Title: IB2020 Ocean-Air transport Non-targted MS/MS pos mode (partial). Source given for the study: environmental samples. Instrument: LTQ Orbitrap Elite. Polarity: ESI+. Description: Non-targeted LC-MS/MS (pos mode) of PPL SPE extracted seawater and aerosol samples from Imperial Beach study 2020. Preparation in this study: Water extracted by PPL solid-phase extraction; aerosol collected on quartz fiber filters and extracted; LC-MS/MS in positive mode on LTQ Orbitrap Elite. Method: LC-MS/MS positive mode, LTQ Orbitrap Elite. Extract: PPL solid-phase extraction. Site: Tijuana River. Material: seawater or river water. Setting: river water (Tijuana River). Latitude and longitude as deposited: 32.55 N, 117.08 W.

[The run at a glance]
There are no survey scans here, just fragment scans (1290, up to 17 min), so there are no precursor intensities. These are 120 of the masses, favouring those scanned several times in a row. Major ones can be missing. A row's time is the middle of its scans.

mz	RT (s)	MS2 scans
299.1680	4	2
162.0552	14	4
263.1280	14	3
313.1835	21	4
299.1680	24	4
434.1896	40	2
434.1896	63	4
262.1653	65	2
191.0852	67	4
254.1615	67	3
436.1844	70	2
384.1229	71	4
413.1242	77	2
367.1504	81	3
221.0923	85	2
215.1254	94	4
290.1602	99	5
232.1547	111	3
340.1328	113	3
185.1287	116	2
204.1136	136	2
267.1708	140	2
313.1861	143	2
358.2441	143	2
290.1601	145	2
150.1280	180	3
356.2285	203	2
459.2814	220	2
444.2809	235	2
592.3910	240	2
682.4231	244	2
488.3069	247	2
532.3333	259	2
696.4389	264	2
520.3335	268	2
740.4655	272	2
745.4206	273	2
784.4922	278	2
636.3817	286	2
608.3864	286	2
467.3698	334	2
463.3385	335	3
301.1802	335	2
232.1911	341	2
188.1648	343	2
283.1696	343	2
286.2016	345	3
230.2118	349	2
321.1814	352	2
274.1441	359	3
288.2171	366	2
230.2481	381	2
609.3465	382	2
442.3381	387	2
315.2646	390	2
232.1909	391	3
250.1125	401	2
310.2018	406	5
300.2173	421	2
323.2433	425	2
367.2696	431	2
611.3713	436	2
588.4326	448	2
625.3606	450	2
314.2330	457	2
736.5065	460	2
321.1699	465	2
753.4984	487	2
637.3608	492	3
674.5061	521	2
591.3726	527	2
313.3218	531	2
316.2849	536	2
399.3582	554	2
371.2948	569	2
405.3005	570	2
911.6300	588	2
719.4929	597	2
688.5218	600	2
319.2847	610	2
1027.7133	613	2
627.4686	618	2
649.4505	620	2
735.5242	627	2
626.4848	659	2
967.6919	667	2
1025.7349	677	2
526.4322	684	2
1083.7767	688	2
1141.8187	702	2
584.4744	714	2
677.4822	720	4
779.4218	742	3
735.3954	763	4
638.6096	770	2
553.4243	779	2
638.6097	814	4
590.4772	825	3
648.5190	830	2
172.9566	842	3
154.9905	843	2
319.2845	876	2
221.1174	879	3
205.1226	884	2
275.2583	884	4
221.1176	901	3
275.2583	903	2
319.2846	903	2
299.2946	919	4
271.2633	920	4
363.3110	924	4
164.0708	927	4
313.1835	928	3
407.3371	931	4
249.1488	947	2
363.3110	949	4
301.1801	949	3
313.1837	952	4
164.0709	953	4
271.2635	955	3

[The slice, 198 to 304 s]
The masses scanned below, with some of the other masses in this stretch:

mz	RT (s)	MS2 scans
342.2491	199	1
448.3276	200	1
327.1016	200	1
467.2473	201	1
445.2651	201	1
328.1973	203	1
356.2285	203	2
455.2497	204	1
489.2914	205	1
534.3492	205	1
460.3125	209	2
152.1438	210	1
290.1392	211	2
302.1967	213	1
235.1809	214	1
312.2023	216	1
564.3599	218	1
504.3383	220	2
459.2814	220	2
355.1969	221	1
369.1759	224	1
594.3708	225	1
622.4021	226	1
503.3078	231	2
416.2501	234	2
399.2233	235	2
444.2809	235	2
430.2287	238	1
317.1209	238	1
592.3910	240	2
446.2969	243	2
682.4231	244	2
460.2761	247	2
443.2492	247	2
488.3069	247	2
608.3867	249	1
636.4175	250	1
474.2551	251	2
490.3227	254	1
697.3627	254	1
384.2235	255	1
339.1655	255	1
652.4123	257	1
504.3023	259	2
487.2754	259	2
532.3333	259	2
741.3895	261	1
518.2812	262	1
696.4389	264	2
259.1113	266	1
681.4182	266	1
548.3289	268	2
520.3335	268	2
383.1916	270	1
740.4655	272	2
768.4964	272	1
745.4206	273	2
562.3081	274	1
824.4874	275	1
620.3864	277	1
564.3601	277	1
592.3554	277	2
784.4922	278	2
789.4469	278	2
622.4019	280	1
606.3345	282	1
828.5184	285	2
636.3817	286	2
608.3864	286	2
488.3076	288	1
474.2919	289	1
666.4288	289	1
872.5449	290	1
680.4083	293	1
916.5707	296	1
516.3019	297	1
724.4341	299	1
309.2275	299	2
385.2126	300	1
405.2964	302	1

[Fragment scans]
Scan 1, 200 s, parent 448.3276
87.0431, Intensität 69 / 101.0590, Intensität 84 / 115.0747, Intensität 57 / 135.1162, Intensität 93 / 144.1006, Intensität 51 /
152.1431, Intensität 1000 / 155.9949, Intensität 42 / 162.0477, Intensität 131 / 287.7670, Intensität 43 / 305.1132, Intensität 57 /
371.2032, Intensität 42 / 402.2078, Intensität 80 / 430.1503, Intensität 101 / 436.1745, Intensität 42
Ion formula probably C23H46NO7+.
Annotated peaks:
  87.0431 C4H7O2+
  101.0590 C5H9O2+
  115.0747 C6H11O2+
  135.1162 C10H15+
  144.1006 C7H14NO2+
  152.1431 C10H18N+

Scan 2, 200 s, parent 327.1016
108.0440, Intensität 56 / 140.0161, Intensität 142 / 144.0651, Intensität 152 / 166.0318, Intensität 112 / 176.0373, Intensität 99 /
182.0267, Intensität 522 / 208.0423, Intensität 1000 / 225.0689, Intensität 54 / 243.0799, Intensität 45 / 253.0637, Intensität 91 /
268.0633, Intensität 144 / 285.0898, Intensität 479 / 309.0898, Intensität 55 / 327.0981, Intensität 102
Likely formula C14H18N2O5S ([M+H]+, ion C14H19N2O5S+). Class: Carboxylic acids and derivatives.
Possible structures for C14H18N2O5S [M+H]+ (probability):
  COC(=O)C(CSc1cc(NC(C)=O)ccc1O)NC(C)=O (in silico), p=22%
  something else, p=78%
Annotated peaks:
  108.0440 C6H6NO+
  140.0161 C6H6NOS+
  144.0651 C6H10NO3+
  166.0318 C8H8NOS+
  176.0373 C6H10NO3S+
  182.0267 C8H8NO2S+
  208.0423 C10H10NO2S+
  225.0689 C10H13N2O2S+
  253.0637 C11H13N2O3S+
  268.0633 C12H14NO4S+
  285.0898 C12H17N2O4S+
  309.0898 C14H17N2O4S+
  327.0981 C14H19N2O5S+ (precursor)

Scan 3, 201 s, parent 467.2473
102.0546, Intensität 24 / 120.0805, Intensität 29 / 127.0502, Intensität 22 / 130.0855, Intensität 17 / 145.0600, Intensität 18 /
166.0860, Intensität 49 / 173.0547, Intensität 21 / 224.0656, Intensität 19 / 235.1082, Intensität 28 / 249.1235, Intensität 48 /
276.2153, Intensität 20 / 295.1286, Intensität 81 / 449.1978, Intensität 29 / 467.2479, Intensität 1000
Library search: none. Formula: undetermined. By mass alone: 173.0547 C6H9N2O4+, 166.0860 C9H12NO2+, 145.0600 C5H9N2O3+, 130.0855 C6H12NO2+, 127.0502 C5H7N2O2+, 120.0805 C8H10N+, 102.0546 C4H8NO2+. Often a marker: 120.0805 (phenylalanine immonium); isomers are possible.

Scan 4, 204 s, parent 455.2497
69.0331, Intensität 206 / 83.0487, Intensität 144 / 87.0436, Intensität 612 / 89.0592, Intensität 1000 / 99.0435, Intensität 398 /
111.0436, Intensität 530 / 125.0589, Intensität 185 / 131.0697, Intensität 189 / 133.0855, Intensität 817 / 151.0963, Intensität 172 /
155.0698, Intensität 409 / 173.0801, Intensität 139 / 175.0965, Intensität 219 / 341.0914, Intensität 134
Composition C20H39O11+; not identified further.
Annotated peaks:
  69.0331 C4H5O+
  83.0487 C5H7O+
  87.0436 C4H7O2+
  89.0592 C4H9O2+
  99.0435 C5H7O2+
  111.0436 C6H7O2+
  125.0589 C7H9O2+
  131.0697 C6H11O3+
  133.0855 C6H13O3+
  151.0963 C6H15O4+
  155.0698 C8H11O3+
  173.0801 C8H13O4+
  175.0965 C8H15O4+

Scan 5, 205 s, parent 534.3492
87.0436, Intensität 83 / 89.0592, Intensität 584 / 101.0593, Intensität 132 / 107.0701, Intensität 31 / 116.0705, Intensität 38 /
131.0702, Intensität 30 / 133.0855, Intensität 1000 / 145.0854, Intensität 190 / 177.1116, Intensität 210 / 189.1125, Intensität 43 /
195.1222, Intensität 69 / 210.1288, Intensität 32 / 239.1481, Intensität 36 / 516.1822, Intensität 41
Likely formula C23H48O12 ([M+NH4]+, ion C23H52NO12+).
Possible structures for C23H48O12 [M+NH4]+ (probability):
  COCCOCCOCCOCCOCCOCCOCCOCCOCCOCCOCCO, p=17%
  CC(O)COCCOCCOCCOCCOCCOCCOCCOCCOCCOCCO, p=8%
  something else, p=75%
Annotated peaks:
  87.0436 C4H7O2+
  89.0592 C4H9O2+
  101.0593 C5H9O2+
  133.0855 C6H13O3+
  145.0854 C7H13O3+
  177.1116 C8H17O4+
  195.1222 C8H19O5+

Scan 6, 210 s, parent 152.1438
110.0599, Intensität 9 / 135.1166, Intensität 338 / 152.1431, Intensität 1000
Composition C10H18N+; not identified further.
Annotated peaks:
  135.1166 C10H15+
  152.1431 C10H18N+ (precursor)

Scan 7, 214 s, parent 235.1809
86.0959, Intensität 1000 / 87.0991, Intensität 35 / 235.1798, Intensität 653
Likely formula C14H22N2O ([M+H]+, ion C14H23N2O+).
Annotated peaks:
  86.0959 C5H12N+
  235.1798 C14H23N2O+ (precursor)

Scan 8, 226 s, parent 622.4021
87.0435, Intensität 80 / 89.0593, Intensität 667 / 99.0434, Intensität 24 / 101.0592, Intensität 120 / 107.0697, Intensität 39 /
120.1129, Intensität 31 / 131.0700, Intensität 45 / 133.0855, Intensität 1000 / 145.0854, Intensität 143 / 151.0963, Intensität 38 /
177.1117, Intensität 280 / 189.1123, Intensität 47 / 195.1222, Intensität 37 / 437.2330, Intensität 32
Likely formula C27H56O14 ([M+NH4]+, ion C27H60NO14+). Class: Organooxygen compounds.
Possible structures for C27H56O14 [M+NH4]+ (probability):
  COCCOCCOCCOCCOCCOCCOCCOCCOCCOCCOCCOCCOCCO, p=24%
  OCCOCCOCCOCCOCCOCCOCCCOCCOCCOCCOCCOCCOCCO (in silico), p=4%
  CC(COCCOCCOCCOCCOCCOCCO)OCCOCCOCCOCCOCCOCCO (in silico), p=3%
  CC(O)COCCOCCOCCOCCOCCOCCOCCOCCOCCOCCOCCOCCO (in silico), p=3%
  something else, p=66%
Annotated peaks:
  87.0435 C4H7O2+
  89.0593 C4H9O2+
  101.0592 C5H9O2+
  131.0700 C6H11O3+
  133.0855 C6H13O3+
  145.0854 C7H13O3+
  177.1117 C8H17O4+
  189.1123 C9H17O4+

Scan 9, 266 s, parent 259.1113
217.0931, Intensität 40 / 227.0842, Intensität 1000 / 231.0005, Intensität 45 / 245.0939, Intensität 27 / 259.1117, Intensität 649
Tentatively COC(=O)CCCCC1SCC2NC(=O)NC21 or a related isomer (C11H18N2O3S, [M+H]+).
Possible structures for C11H18N2O3S [M+H]+ (probability):
  COC(=O)CCCCC1SCC2NC(=O)NC21, p=48%
  something else, p=52%
Annotated peaks:
  227.0842 C10H15N2O2S+
  259.1117 C11H19N2O3S+ (precursor)

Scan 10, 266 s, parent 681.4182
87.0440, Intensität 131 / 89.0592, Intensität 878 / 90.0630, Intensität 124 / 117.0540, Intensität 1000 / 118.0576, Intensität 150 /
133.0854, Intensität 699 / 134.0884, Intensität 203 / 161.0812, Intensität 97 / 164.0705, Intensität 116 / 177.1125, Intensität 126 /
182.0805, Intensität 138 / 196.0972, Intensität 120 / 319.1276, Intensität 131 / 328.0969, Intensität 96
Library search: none. Formula: undetermined. By mass alone: 133.0854 C6H13O3+, 117.0540 C5H9O3+, 89.0592 C4H9O2+, 87.0440 C4H7O2+. Often a marker: 133.0854 (polyethylene glycol unit), 89.0592 (polyethylene glycol unit); isomers are possible.

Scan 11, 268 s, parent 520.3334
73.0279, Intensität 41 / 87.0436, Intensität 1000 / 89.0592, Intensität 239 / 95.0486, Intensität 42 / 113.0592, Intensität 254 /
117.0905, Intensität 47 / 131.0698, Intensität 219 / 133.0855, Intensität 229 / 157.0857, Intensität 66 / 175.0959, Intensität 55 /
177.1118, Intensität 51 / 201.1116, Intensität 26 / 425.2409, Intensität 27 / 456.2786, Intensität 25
[M+NH4]+ of C22H46O12, probably undecaethylene glycol, OCCOCCOCCOCCOCCOCCOCCOCCOCCOCCOCCO. Class: Organooxygen compounds.
Possible structures for C22H46O12 [M+NH4]+ (probability):
  undecaethylene glycol, OCCOCCOCCOCCOCCOCCOCCOCCOCCOCCOCCO, p=71%
  something else, p=29%
Annotated peaks:
  73.0279 C3H5O2+
  87.0436 C4H7O2+
  89.0592 C4H9O2+ from *CCOCCO
  95.0486 C6H7O+
  113.0592 C6H9O2+
  117.0905 C6H13O2+
  131.0698 C6H11O3+
  133.0855 C6H13O3+ from *CCOCCOCCO
  157.0857 C8H13O3+
  175.0959 C8H15O4+
  177.1118 C8H17O4+ from *CCOCCOCCOCCO

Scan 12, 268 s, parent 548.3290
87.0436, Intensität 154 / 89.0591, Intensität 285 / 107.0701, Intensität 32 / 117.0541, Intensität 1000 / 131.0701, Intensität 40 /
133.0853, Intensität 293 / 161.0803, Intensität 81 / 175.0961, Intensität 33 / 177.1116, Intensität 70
[M+NH4]+ of C23H46O13, probably COC(=O)COCCOCCOCCOCCOCCOCCOCCOCCOCCOCCO. Class: Carboxylic acids and derivatives.
Possible structures for C23H46O13 [M+NH4]+ (probability):
  COC(=O)COCCOCCOCCOCCOCCOCCOCCOCCOCCOCCO, p=73%
  O=C(O)CCOCCOCCOCCOCCOCCOCCOCCOCCOCCOCCO, p=4%
  something else, p=23%
Annotated peaks:
  87.0436 C4H7O2+
  89.0591 C4H9O2+ from *CCOCCO
  117.0541 C5H9O3+
  131.0701 C6H11O3+
  133.0853 C6H13O3+ from *CCOCCOCCO
  161.0803 C7H13O4+
  177.1116 C8H17O4+ from *CCOCCOCCOCCO

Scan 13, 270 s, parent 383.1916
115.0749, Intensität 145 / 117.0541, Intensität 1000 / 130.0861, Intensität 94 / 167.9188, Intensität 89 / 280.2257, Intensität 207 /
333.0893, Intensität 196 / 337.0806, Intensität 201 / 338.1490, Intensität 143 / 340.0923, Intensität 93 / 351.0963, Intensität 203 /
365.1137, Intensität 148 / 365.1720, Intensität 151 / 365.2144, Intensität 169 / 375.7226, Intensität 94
Ion formula probably C16H31O10+.

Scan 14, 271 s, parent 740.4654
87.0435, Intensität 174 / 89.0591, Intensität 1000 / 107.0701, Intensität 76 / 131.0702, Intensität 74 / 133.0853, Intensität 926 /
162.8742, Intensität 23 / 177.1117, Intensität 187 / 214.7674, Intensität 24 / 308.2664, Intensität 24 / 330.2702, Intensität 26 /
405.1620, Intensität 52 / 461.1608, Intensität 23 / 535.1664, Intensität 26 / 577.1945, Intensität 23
[M+NH4]+ of C32H66O17, probably HO-PEG16-OH, OCCOCCOCCOCCOCCOCCOCCOCCOCCOCCOCCOCCOCCOCCOCCOCCO. Class: Organooxygen compounds.
Possible structures for C32H66O17 [M+NH4]+ (probability):
  HO-PEG16-OH, OCCOCCOCCOCCOCCOCCOCCOCCOCCOCCOCCOCCOCCOCCOCCOCCO, p=83%
  something else, p=17%
Annotated peaks:
  87.0435 C4H7O2+
  89.0591 C4H9O2+ from *CCOCCO
  107.0701 C4H11O3+ from *OCCOCCO
  131.0702 C6H11O3+
  133.0853 C6H13O3+ from *CCOCCOCCO
  177.1117 C8H17O4+ from *CCOCCOCCOCCO

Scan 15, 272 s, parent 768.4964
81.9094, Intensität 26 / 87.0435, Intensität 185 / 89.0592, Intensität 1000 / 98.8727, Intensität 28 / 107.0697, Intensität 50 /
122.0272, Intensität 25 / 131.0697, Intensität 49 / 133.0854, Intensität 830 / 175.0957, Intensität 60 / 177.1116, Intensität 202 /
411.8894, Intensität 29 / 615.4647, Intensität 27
Likely formula C34H70O17 ([M+NH4]+, ion C34H74NO17+). Class: Organooxygen compounds.
Possible structures for C34H70O17 [M+NH4]+ (probability):
  CCC(CO)(COCCOCCOCCOCCOCCOCCOCCO)COCCOCCOCCOCCOCCOCCOCCO (in silico), p=7%
  CCC(COCCOCCOCCOCCO)(COCCOCCOCCOCCOCCO)COCCOCCOCCOCCOCCO (in silico), p=4%
  something else, p=89%
Annotated peaks:
  87.0435 C4H7O2+
  89.0592 C4H9O2+
  107.0697 C4H11O3+
  131.0697 C6H11O3+
  133.0854 C6H13O3+
  175.0957 C8H15O4+
  177.1116 C8H17O4+

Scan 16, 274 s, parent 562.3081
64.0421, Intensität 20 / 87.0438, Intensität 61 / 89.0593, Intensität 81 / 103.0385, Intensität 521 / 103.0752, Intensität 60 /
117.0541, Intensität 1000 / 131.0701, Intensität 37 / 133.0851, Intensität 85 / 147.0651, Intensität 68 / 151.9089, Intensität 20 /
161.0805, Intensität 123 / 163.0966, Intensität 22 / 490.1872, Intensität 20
[M+NH4]+ of C23H44O14; best candidate, uncertain: COC(=O)COCCOCCOCCOCCOCCOCCOCCOCCOCCOCC(=O)O. Class: Carboxylic acids and derivatives.
Possible structures for C23H44O14 [M+NH4]+ (probability):
  COC(=O)COCCOCCOCCOCCOCCOCCOCCOCCOCCOCC(=O)O, p=63%
  something else, p=37%
Annotated peaks:
  87.0438 C4H7O2+
  89.0593 C4H9O2+
  103.0385 C4H7O3+
  103.0752 C5H11O2+
  117.0541 C5H9O3+
  133.0851 C6H13O3+
  147.0651 C6H11O4+
  161.0805 C7H13O4+

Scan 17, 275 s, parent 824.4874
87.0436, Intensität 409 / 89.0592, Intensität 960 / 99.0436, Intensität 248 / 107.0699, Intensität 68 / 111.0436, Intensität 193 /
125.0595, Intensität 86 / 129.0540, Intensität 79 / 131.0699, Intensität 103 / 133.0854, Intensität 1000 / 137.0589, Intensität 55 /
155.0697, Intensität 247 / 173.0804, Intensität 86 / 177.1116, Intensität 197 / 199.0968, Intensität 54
Ion formula probably C36H74NO19+.
Possible structures for C36H70O19 [M+NH4]+ (probability):
  OCCOCCOCCOCCOCCOCCOCCOCCOC1COC2C(OCCOCCOCCOCCOCCOCCOCCO)COC12 (in silico), p=9%
  OCCOCCOCCOCCOCCOCCOCCOCCOCCOC1COC2C(OCCOCCOCCOCCOCCOCCO)COC12 (in silico), p=3%
  something else, p=88%
Annotated peaks:
  87.0436 C4H7O2+
  89.0592 C4H9O2+
  99.0436 C5H7O2+
  107.0699 C4H11O3+
  111.0436 C6H7O2+
  125.0595 C7H9O2+
  129.0540 C6H9O3+
  131.0699 C6H11O3+
  133.0854 C6H13O3+
  137.0589 C8H9O2+
  155.0697 C8H11O3+
  173.0804 C8H13O4+
  177.1116 C8H17O4+

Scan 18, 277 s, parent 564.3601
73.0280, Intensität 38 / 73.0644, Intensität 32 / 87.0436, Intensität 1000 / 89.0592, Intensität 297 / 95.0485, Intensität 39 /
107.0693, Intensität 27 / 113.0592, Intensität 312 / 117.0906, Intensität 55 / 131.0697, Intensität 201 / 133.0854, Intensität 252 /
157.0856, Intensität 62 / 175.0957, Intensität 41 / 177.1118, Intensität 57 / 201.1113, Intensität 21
[M+NH4]+ of C24H50O13, probably dodecaethylene glycol, OCCOCCOCCOCCOCCOCCOCCOCCOCCOCCOCCOCCO. Class: Organooxygen compounds.
Possible structures for C24H50O13 [M+NH4]+ (probability):
  dodecaethylene glycol, OCCOCCOCCOCCOCCOCCOCCOCCOCCOCCOCCOCCO, p=86%
  something else, p=14%
Annotated peaks:
  87.0436 C4H7O2+
  89.0592 C4H9O2+ from *CCOCCO
  113.0592 C6H9O2+
  117.0906 C6H13O2+
  131.0697 C6H11O3+
  133.0854 C6H13O3+ from *CCOCCOCCO
  157.0856 C8H13O3+
  175.0957 C8H15O4+
  177.1118 C8H17O4+ from *CCOCCOCCOCCO

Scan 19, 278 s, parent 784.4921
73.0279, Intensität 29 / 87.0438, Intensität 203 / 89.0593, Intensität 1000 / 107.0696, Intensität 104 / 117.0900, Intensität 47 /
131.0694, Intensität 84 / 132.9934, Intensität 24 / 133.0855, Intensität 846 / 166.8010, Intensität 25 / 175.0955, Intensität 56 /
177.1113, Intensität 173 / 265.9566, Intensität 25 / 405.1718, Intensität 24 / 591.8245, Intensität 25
[M+NH4]+ of C34H70O18, probably HO-PEG17-OH, OCCOCCOCCOCCOCCOCCOCCOCCOCCOCCOCCOCCOCCOCCOCCOCCOCCO. Class: Organooxygen compounds.
Possible structures for C34H70O18 [M+NH4]+ (probability):
  HO-PEG17-OH, OCCOCCOCCOCCOCCOCCOCCOCCOCCOCCOCCOCCOCCOCCOCCOCCOCCO, p=87%
  something else, p=13%
Annotated peaks:
  87.0438 C4H7O2+
  89.0593 C4H9O2+ from *CCOCCO
  107.0696 C4H11O3+ from *OCCOCCO
  117.0900 C6H13O2+
  131.0694 C6H11O3+
  133.0855 C6H13O3+ from *CCOCCOCCO
  175.0955 C8H15O4+
  177.1113 C8H17O4+ from *CCOCCOCCOCCO

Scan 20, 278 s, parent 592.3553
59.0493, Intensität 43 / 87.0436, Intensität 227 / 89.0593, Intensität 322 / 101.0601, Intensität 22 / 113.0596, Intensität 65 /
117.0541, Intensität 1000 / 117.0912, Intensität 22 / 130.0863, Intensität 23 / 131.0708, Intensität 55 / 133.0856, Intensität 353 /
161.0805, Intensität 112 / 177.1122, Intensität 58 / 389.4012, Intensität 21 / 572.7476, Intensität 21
[M+NH4]+ of C25H50O14, probably COC(=O)COCCOCCOCCOCCOCCOCCOCCOCCOCCOCCOCCO. Class: Carboxylic acids and derivatives.
Possible structures for C25H50O14 [M+NH4]+ (probability):
  COC(=O)COCCOCCOCCOCCOCCOCCOCCOCCOCCOCCOCCO, p=73%
  something else, p=27%
Annotated peaks:
  59.0493 C3H7O+
  87.0436 C4H7O2+
  89.0593 C4H9O2+ from *CCOCCO
  113.0596 C6H9O2+
  117.0541 C5H9O3+
  133.0856 C6H13O3+ from *CCOCCOCCO
  161.0805 C7H13O4+
  177.1122 C8H17O4+ from *CCOCCOCCOCCO

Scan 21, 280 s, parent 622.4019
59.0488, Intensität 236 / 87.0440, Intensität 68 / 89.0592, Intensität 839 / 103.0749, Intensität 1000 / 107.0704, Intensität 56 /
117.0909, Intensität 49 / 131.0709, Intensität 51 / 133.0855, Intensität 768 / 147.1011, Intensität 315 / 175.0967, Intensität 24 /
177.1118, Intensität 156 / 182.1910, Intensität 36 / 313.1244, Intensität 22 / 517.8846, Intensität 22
[M+NH4]+ of C27H56O14; best candidate, uncertain: COCCOCCOCCOCCOCCOCCOCCOCCOCCOCCOCCOCCOCCO. Class: Organooxygen compounds.
Possible structures for C27H56O14 [M+NH4]+ (probability):
  COCCOCCOCCOCCOCCOCCOCCOCCOCCOCCOCCOCCOCCO, p=64%
  something else, p=36%
Annotated peaks:
  59.0488 C3H7O+
  87.0440 C4H7O2+
  89.0592 C4H9O2+
  103.0749 C5H11O2+
  107.0704 C4H11O3+
  117.0909 C6H13O2+
  133.0855 C6H13O3+
  147.1011 C7H15O3+
  177.1118 C8H17O4+

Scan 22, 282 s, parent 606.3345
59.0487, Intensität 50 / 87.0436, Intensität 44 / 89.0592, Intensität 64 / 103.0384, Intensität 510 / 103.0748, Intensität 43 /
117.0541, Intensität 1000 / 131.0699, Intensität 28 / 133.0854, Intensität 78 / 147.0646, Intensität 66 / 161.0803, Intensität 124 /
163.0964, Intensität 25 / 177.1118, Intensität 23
[M+NH4]+ of C25H48O15, probably COC(=O)COCCOCCOCCOCCOCCOCCOCCOCCOCCOCCOCC(=O)O. Class: Carboxylic acids and derivatives.
Possible structures for C25H48O15 [M+NH4]+ (probability):
  COC(=O)COCCOCCOCCOCCOCCOCCOCCOCCOCCOCCOCC(=O)O, p=71%
  something else, p=29%
Annotated peaks:
  59.0487 C3H7O+
  87.0436 C4H7O2+
  89.0592 C4H9O2+
  103.0384 C4H7O3+
  103.0748 C5H11O2+
  117.0541 C5H9O3+ from *CCOCC(=O)OC
  133.0854 C6H13O3+
  147.0646 C6H11O4+
  161.0803 C7H13O4+ from *CCOCCOCC(=O)OC

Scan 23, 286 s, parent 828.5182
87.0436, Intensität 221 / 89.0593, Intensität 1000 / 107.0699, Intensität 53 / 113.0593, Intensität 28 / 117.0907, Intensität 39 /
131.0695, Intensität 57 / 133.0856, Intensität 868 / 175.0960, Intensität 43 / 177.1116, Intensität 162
[M+NH4]+ of C36H74O19; best candidate, uncertain: OCCOCCOCCOCCOCCOCCOCCOCCOCCOCCOCCOCCOCCOCCOCCOCCOCCOCCO. Class: Organooxygen compounds.
Possible structures for C36H74O19 [M+NH4]+ (probability):
  OCCOCCOCCOCCOCCOCCOCCOCCOCCOCCOCCOCCOCCOCCOCCOCCOCCOCCO, p=70%
  something else, p=30%
Annotated peaks:
  87.0436 C4H7O2+
  89.0593 C4H9O2+
  107.0699 C4H11O3+
  131.0695 C6H11O3+
  133.0856 C6H13O3+
  175.0960 C8H15O4+
  177.1116 C8H17O4+

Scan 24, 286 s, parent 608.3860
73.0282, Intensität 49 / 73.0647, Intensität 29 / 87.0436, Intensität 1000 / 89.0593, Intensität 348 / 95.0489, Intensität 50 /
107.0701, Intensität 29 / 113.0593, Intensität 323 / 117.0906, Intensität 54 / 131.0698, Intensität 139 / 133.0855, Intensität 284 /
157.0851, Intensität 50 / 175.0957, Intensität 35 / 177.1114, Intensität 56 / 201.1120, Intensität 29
[M+NH4]+ of C26H54O14, probably HO-PEG13-OH, OCCOCCOCCOCCOCCOCCOCCOCCOCCOCCOCCOCCOCCO. Class: Organooxygen compounds.
Possible structures for C26H54O14 [M+NH4]+ (probability):
  HO-PEG13-OH, OCCOCCOCCOCCOCCOCCOCCOCCOCCOCCOCCOCCOCCO, p=79%
  something else, p=21%
Annotated peaks:
  73.0282 C3H5O2+
  87.0436 C4H7O2+
  89.0593 C4H9O2+ from *CCOCCO
  95.0489 C6H7O+
  113.0593 C6H9O2+
  117.0906 C6H13O2+
  131.0698 C6H11O3+
  133.0855 C6H13O3+ from *CCOCCOCCO
  157.0851 C8H13O3+
  177.1114 C8H17O4+ from *CCOCCOCCOCCO

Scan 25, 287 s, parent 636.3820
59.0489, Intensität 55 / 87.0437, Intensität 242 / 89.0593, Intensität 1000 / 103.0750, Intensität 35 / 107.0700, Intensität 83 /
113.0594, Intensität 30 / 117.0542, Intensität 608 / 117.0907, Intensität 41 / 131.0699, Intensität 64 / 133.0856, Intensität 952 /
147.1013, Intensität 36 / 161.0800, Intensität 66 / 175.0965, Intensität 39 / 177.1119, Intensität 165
[M+NH4]+ of C27H54O15, probably COC(=O)COCCOCCOCCOCCOCCOCCOCCOCCOCCOCCOCCOCCO. Class: Carboxylic acids and derivatives.
Possible structures for C27H54O15 [M+NH4]+ (probability):
  COC(=O)COCCOCCOCCOCCOCCOCCOCCOCCOCCOCCOCCOCCO, p=71%
  O=C(O)CCOCCOCCOCCOCCOCCOCCOCCOCCOCCOCCOCCOCCO, p=6%
  something else, p=23%
Annotated peaks:
  59.0489 C3H7O+
  87.0437 C4H7O2+
  89.0593 C4H9O2+ from *CCOCCO
  107.0700 C4H11O3+
  117.0542 C5H9O3+
  117.0907 C6H13O2+
  131.0699 C6H11O3+
  133.0856 C6H13O3+ from *CCOCCOCCO
  161.0800 C7H13O4+
  177.1119 C8H17O4+ from *CCOCCOCCOCCO

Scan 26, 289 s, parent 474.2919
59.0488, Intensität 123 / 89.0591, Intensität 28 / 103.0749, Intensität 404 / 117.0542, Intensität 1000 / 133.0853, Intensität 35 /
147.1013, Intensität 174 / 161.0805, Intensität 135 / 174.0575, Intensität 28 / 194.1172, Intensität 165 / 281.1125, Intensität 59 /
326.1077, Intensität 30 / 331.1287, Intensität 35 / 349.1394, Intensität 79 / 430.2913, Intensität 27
[M+NH4]+ of C20H40O11; best candidate, uncertain: COCCOCCOCCOCCOCCOCCOCCOCCOCC(=O)OC. Class: Carboxylic acids and derivatives.
Possible structures for C20H40O11 [M+NH4]+ (probability):
  COCCOCCOCCOCCOCCOCCOCCOCCOCC(=O)OC, p=66%
  COCCOCCOCCOCCOCCOCCOCCOCCOCCC(=O)O, p=5%
  something else, p=29%
Annotated peaks:
  59.0488 C3H7O+
  103.0749 C5H11O2+
  117.0542 C5H9O3+
  147.1013 C7H15O3+
  161.0805 C7H13O4+
  194.1172 C11H16NO2+

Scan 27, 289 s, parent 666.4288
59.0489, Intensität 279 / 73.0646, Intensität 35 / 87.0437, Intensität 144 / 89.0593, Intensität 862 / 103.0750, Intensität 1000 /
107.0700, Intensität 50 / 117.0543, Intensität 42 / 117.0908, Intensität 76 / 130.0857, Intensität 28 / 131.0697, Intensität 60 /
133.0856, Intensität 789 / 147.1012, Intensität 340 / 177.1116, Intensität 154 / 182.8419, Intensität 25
[M+NH4]+ of C29H60O15; best candidate, uncertain: COCCOCCOCCOCCOCCOCCOCCOCCOCCOCCOCCOCCOCCOCCO. Class: Organooxygen compounds.
Possible structures for C29H60O15 [M+NH4]+ (probability):
  COCCOCCOCCOCCOCCOCCOCCOCCOCCOCCOCCOCCOCCOCCO, p=70%
  something else, p=30%
Annotated peaks:
  59.0489 C3H7O+
  87.0437 C4H7O2+
  89.0593 C4H9O2+
  103.0750 C5H11O2+
  107.0700 C4H11O3+
  117.0543 C5H9O3+
  117.0908 C6H13O2+
  131.0697 C6H11O3+
  133.0856 C6H13O3+
  147.1012 C7H15O3+
  177.1116 C8H17O4+

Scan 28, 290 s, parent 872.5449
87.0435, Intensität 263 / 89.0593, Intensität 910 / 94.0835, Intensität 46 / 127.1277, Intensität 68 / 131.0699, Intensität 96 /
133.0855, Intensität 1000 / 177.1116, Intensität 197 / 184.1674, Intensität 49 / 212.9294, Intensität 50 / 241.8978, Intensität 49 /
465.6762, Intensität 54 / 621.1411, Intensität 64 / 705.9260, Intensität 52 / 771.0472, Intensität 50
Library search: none. Formula: undetermined. By mass alone: 133.0855 C6H13O3+, 131.0699 C6H11O3+, 89.0593 C4H9O2+, 87.0435 C4H7O2+. Often a marker: 133.0855 (polyethylene glycol unit), 89.0593 (polyethylene glycol unit); isomers are possible.

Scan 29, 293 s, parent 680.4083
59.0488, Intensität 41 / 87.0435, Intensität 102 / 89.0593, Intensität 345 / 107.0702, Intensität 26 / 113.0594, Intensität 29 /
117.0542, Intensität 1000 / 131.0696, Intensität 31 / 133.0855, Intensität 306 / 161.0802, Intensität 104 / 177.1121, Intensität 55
[M+NH4]+ of C29H58O16; best candidate, uncertain: COC(=O)COCCOCCOCCOCCOCCOCCOCCOCCOCCOCCOCCOCCOCCO. Class: Carboxylic acids and derivatives.
Possible structures for C29H58O16 [M+NH4]+ (probability):
  COC(=O)COCCOCCOCCOCCOCCOCCOCCOCCOCCOCCOCCOCCOCCO, p=69%
  O=C(O)CCOCCOCCOCCOCCOCCOCCOCCOCCOCCOCCOCCOCCOCCO, p=3%
  something else, p=28%
Annotated peaks:
  59.0488 C3H7O+
  87.0435 C4H7O2+
  89.0593 C4H9O2+
  117.0542 C5H9O3+
  133.0855 C6H13O3+
  161.0802 C7H13O4+
  177.1121 C8H17O4+

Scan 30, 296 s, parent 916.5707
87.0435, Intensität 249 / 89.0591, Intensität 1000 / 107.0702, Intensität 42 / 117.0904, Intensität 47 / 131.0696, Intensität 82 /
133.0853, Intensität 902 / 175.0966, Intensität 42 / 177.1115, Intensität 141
[M+NH4]+ of C40H82O21, probably OCCOCCOCCOCCOCCOCCOCCOCCOCCOCCOCCOCCOCCOCCOCCOCCOCCOCCOCCOCCO. Class: Organooxygen compounds.
Possible structures for C40H82O21 [M+NH4]+ (probability):
  OCCOCCOCCOCCOCCOCCOCCOCCOCCOCCOCCOCCOCCOCCOCCOCCOCCOCCOCCOCCO, p=77%
  something else, p=23%
Annotated peaks:
  87.0435 C4H7O2+
  89.0591 C4H9O2+ from *CCOCCO
  107.0702 C4H11O3+ from *OCCOCCO
  117.0904 C6H13O2+
  131.0696 C6H11O3+
  133.0853 C6H13O3+ from *CCOCCOCCO
  175.0966 C8H15O4+
  177.1115 C8H17O4+ from *CCOCCOCCOCCO

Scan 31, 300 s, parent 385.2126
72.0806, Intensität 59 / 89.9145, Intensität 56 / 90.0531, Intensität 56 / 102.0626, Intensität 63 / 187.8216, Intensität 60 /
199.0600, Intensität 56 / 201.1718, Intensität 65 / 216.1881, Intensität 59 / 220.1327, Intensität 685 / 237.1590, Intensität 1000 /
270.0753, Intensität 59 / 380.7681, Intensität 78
Composition C22H29N2O4+; not identified further.
Annotated peaks:
  72.0806 C4H10N+
  220.1327 C13H18NO2+
  237.1590 C13H21N2O2+
  270.0753 C15H12NO4+

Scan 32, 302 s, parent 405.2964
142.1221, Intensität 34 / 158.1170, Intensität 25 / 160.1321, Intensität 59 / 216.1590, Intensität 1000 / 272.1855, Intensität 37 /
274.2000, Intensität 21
Ion formula probably C20H41N2O6+.
Annotated peaks:
  160.1321 C8H18NO2+
  216.1590 C11H22NO3+

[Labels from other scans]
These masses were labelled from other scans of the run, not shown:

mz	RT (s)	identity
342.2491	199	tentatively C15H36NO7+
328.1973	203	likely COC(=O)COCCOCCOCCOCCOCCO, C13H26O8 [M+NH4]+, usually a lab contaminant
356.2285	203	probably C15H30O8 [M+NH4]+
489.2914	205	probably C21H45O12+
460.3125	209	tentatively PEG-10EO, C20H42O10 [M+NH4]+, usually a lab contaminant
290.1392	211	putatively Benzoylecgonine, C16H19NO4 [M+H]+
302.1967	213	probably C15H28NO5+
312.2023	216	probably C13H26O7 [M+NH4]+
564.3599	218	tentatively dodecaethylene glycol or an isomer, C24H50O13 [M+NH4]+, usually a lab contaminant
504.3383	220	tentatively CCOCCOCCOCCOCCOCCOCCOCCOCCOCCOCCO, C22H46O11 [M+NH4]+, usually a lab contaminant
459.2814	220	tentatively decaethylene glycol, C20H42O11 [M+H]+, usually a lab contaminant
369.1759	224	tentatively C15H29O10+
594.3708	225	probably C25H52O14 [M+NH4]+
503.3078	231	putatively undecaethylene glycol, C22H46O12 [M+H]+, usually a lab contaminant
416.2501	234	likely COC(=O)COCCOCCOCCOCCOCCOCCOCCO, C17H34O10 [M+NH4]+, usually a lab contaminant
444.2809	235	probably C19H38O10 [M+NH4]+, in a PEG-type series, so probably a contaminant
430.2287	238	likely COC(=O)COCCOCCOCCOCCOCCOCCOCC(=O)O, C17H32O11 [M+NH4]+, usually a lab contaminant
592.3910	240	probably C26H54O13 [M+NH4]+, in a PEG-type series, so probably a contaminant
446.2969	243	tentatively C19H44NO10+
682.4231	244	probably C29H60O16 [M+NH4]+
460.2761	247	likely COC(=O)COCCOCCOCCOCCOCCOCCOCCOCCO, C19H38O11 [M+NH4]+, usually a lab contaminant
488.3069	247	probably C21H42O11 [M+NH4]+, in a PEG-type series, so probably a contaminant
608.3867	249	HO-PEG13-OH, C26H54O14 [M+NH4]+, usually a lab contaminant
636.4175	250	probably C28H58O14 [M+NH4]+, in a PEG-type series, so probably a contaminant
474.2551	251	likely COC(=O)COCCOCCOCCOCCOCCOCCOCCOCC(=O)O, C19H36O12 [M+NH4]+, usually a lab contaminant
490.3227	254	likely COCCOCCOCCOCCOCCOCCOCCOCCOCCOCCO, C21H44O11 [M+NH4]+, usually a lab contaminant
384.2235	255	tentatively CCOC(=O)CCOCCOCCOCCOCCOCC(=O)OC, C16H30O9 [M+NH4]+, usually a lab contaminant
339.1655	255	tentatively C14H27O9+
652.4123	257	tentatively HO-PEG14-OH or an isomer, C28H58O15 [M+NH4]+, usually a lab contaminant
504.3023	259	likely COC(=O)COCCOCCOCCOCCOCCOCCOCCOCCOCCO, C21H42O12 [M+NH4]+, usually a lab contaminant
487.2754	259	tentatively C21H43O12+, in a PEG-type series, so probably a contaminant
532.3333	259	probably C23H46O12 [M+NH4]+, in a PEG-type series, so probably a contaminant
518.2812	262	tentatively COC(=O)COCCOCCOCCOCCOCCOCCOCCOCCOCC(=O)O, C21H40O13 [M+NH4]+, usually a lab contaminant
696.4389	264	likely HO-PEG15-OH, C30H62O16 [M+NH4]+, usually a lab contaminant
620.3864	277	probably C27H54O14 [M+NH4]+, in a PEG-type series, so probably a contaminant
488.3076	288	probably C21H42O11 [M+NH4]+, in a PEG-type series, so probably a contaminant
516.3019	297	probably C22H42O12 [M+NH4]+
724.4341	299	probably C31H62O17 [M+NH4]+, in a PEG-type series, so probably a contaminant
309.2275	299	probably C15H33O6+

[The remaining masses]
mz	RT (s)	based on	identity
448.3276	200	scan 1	tentatively C23H46NO7+
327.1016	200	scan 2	probably C14H18N2O5S [M+H]+
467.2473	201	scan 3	unassigned
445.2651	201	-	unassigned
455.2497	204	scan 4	C20H39O11+
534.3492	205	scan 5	probably C23H48O12 [M+NH4]+
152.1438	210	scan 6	C10H18N+
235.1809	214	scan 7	probably C14H22N2O [M+H]+
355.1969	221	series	probably an ethoxylated polymer, in a series 44.026 Da apart in neutral mass
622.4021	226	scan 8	probably C27H56O14 [M+NH4]+
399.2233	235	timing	probably [M+H]+ of the molecule that gives 416.2501 (likely COC(=O)COCCOCCOCCOCCOCCOCCOCCO), usually a lab contaminant
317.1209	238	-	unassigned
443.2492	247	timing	probably [M+H]+ of the molecule that gives 460.2761 (likely COC(=O)COCCOCCOCCOCCOCCOCCOCCOCCO), usually a lab contaminant
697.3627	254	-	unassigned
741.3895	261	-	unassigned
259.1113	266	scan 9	tentatively COC(=O)CCCCC1SCC2NC(=O)NC21 or an isomer, C11H18N2O3S [M+H]+
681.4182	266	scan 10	unassigned
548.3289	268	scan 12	likely COC(=O)COCCOCCOCCOCCOCCOCCOCCOCCOCCOCCO, C23H46O13 [M+NH4]+, usually a lab contaminant
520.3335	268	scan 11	likely undecaethylene glycol, C22H46O12 [M+NH4]+, usually a lab contaminant
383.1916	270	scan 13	tentatively C16H31O10+
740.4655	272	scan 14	likely HO-PEG16-OH, C32H66O17 [M+NH4]+, usually a lab contaminant
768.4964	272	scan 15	probably C34H70O17 [M+NH4]+, in a PEG-type series, so probably a contaminant
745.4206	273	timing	probably [M+Na]+ of the molecule that gives 740.4655 (likely HO-PEG16-OH), usually a lab contaminant
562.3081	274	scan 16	tentatively COC(=O)COCCOCCOCCOCCOCCOCCOCCOCCOCCOCC(=O)O, C23H44O14 [M+NH4]+, usually a lab contaminant
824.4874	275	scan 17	tentatively C36H74NO19+
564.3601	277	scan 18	likely dodecaethylene glycol, C24H50O13 [M+NH4]+, usually a lab contaminant
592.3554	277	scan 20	likely COC(=O)COCCOCCOCCOCCOCCOCCOCCOCCOCCOCCOCCO, C25H50O14 [M+NH4]+, usually a lab contaminant
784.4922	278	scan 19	likely HO-PEG17-OH, C34H70O18 [M+NH4]+, usually a lab contaminant
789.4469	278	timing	probably [M+Na]+ of the molecule that gives 784.4922 (likely HO-PEG17-OH), usually a lab contaminant
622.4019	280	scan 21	tentatively COCCOCCOCCOCCOCCOCCOCCOCCOCCOCCOCCOCCOCCO, C27H56O14 [M+NH4]+, usually a lab contaminant
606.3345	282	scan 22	likely COC(=O)COCCOCCOCCOCCOCCOCCOCCOCCOCCOCCOCC(=O)O, C25H48O15 [M+NH4]+, usually a lab contaminant
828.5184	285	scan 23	tentatively OCCOCCOCCOCCOCCOCCOCCOCCOCCOCCOCCOCCOCCOCCOCCOCCOCCOCCO, C36H74O19 [M+NH4]+, usually a lab contaminant
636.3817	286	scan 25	likely COC(=O)COCCOCCOCCOCCOCCOCCOCCOCCOCCOCCOCCOCCO, C27H54O15 [M+NH4]+, usually a lab contaminant
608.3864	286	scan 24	likely HO-PEG13-OH, C26H54O14 [M+NH4]+, usually a lab contaminant
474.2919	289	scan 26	tentatively COCCOCCOCCOCCOCCOCCOCCOCCOCC(=O)OC, C20H40O11 [M+NH4]+, usually a lab contaminant
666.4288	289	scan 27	tentatively COCCOCCOCCOCCOCCOCCOCCOCCOCCOCCOCCOCCOCCOCCO, C29H60O15 [M+NH4]+, usually a lab contaminant
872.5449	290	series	probably an ethoxylated polymer, in a series 44.026 Da apart in neutral mass
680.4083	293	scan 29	tentatively COC(=O)COCCOCCOCCOCCOCCOCCOCCOCCOCCOCCOCCOCCOCCO, C29H58O16 [M+NH4]+, usually a lab contaminant
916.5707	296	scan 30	likely OCCOCCOCCOCCOCCOCCOCCOCCOCCOCCOCCOCCOCCOCCOCCOCCOCCOCCOCCOCCO, C40H82O21 [M+NH4]+, usually a lab contaminant
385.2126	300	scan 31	C22H29N2O4+
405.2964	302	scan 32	tentatively C20H41N2O6+

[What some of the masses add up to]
- At 234 s, 2 masses probably come from one molecule, likely COC(=O)COCCOCCOCCOCCOCCOCCOCCO (C17H34O10), usually a lab contaminant: 416.2501 [M+NH4]+ and 399.2233 [M+H]+.
- At 247 s, 2 masses probably come from one molecule, likely COC(=O)COCCOCCOCCOCCOCCOCCOCCOCCO (C19H38O11), usually a lab contaminant: 460.2761 [M+NH4]+ and 443.2492 [M+H]+.
- At 272 s, 2 masses probably come from one molecule, likely HO-PEG16-OH (C32H66O17), usually a lab contaminant: 740.4655 [M+NH4]+ and 745.4206 [M+Na]+.
- At 278 s, 2 masses probably come from one molecule, likely HO-PEG17-OH (C34H70O18), usually a lab contaminant: 784.4922 [M+NH4]+ and 789.4469 [M+Na]+.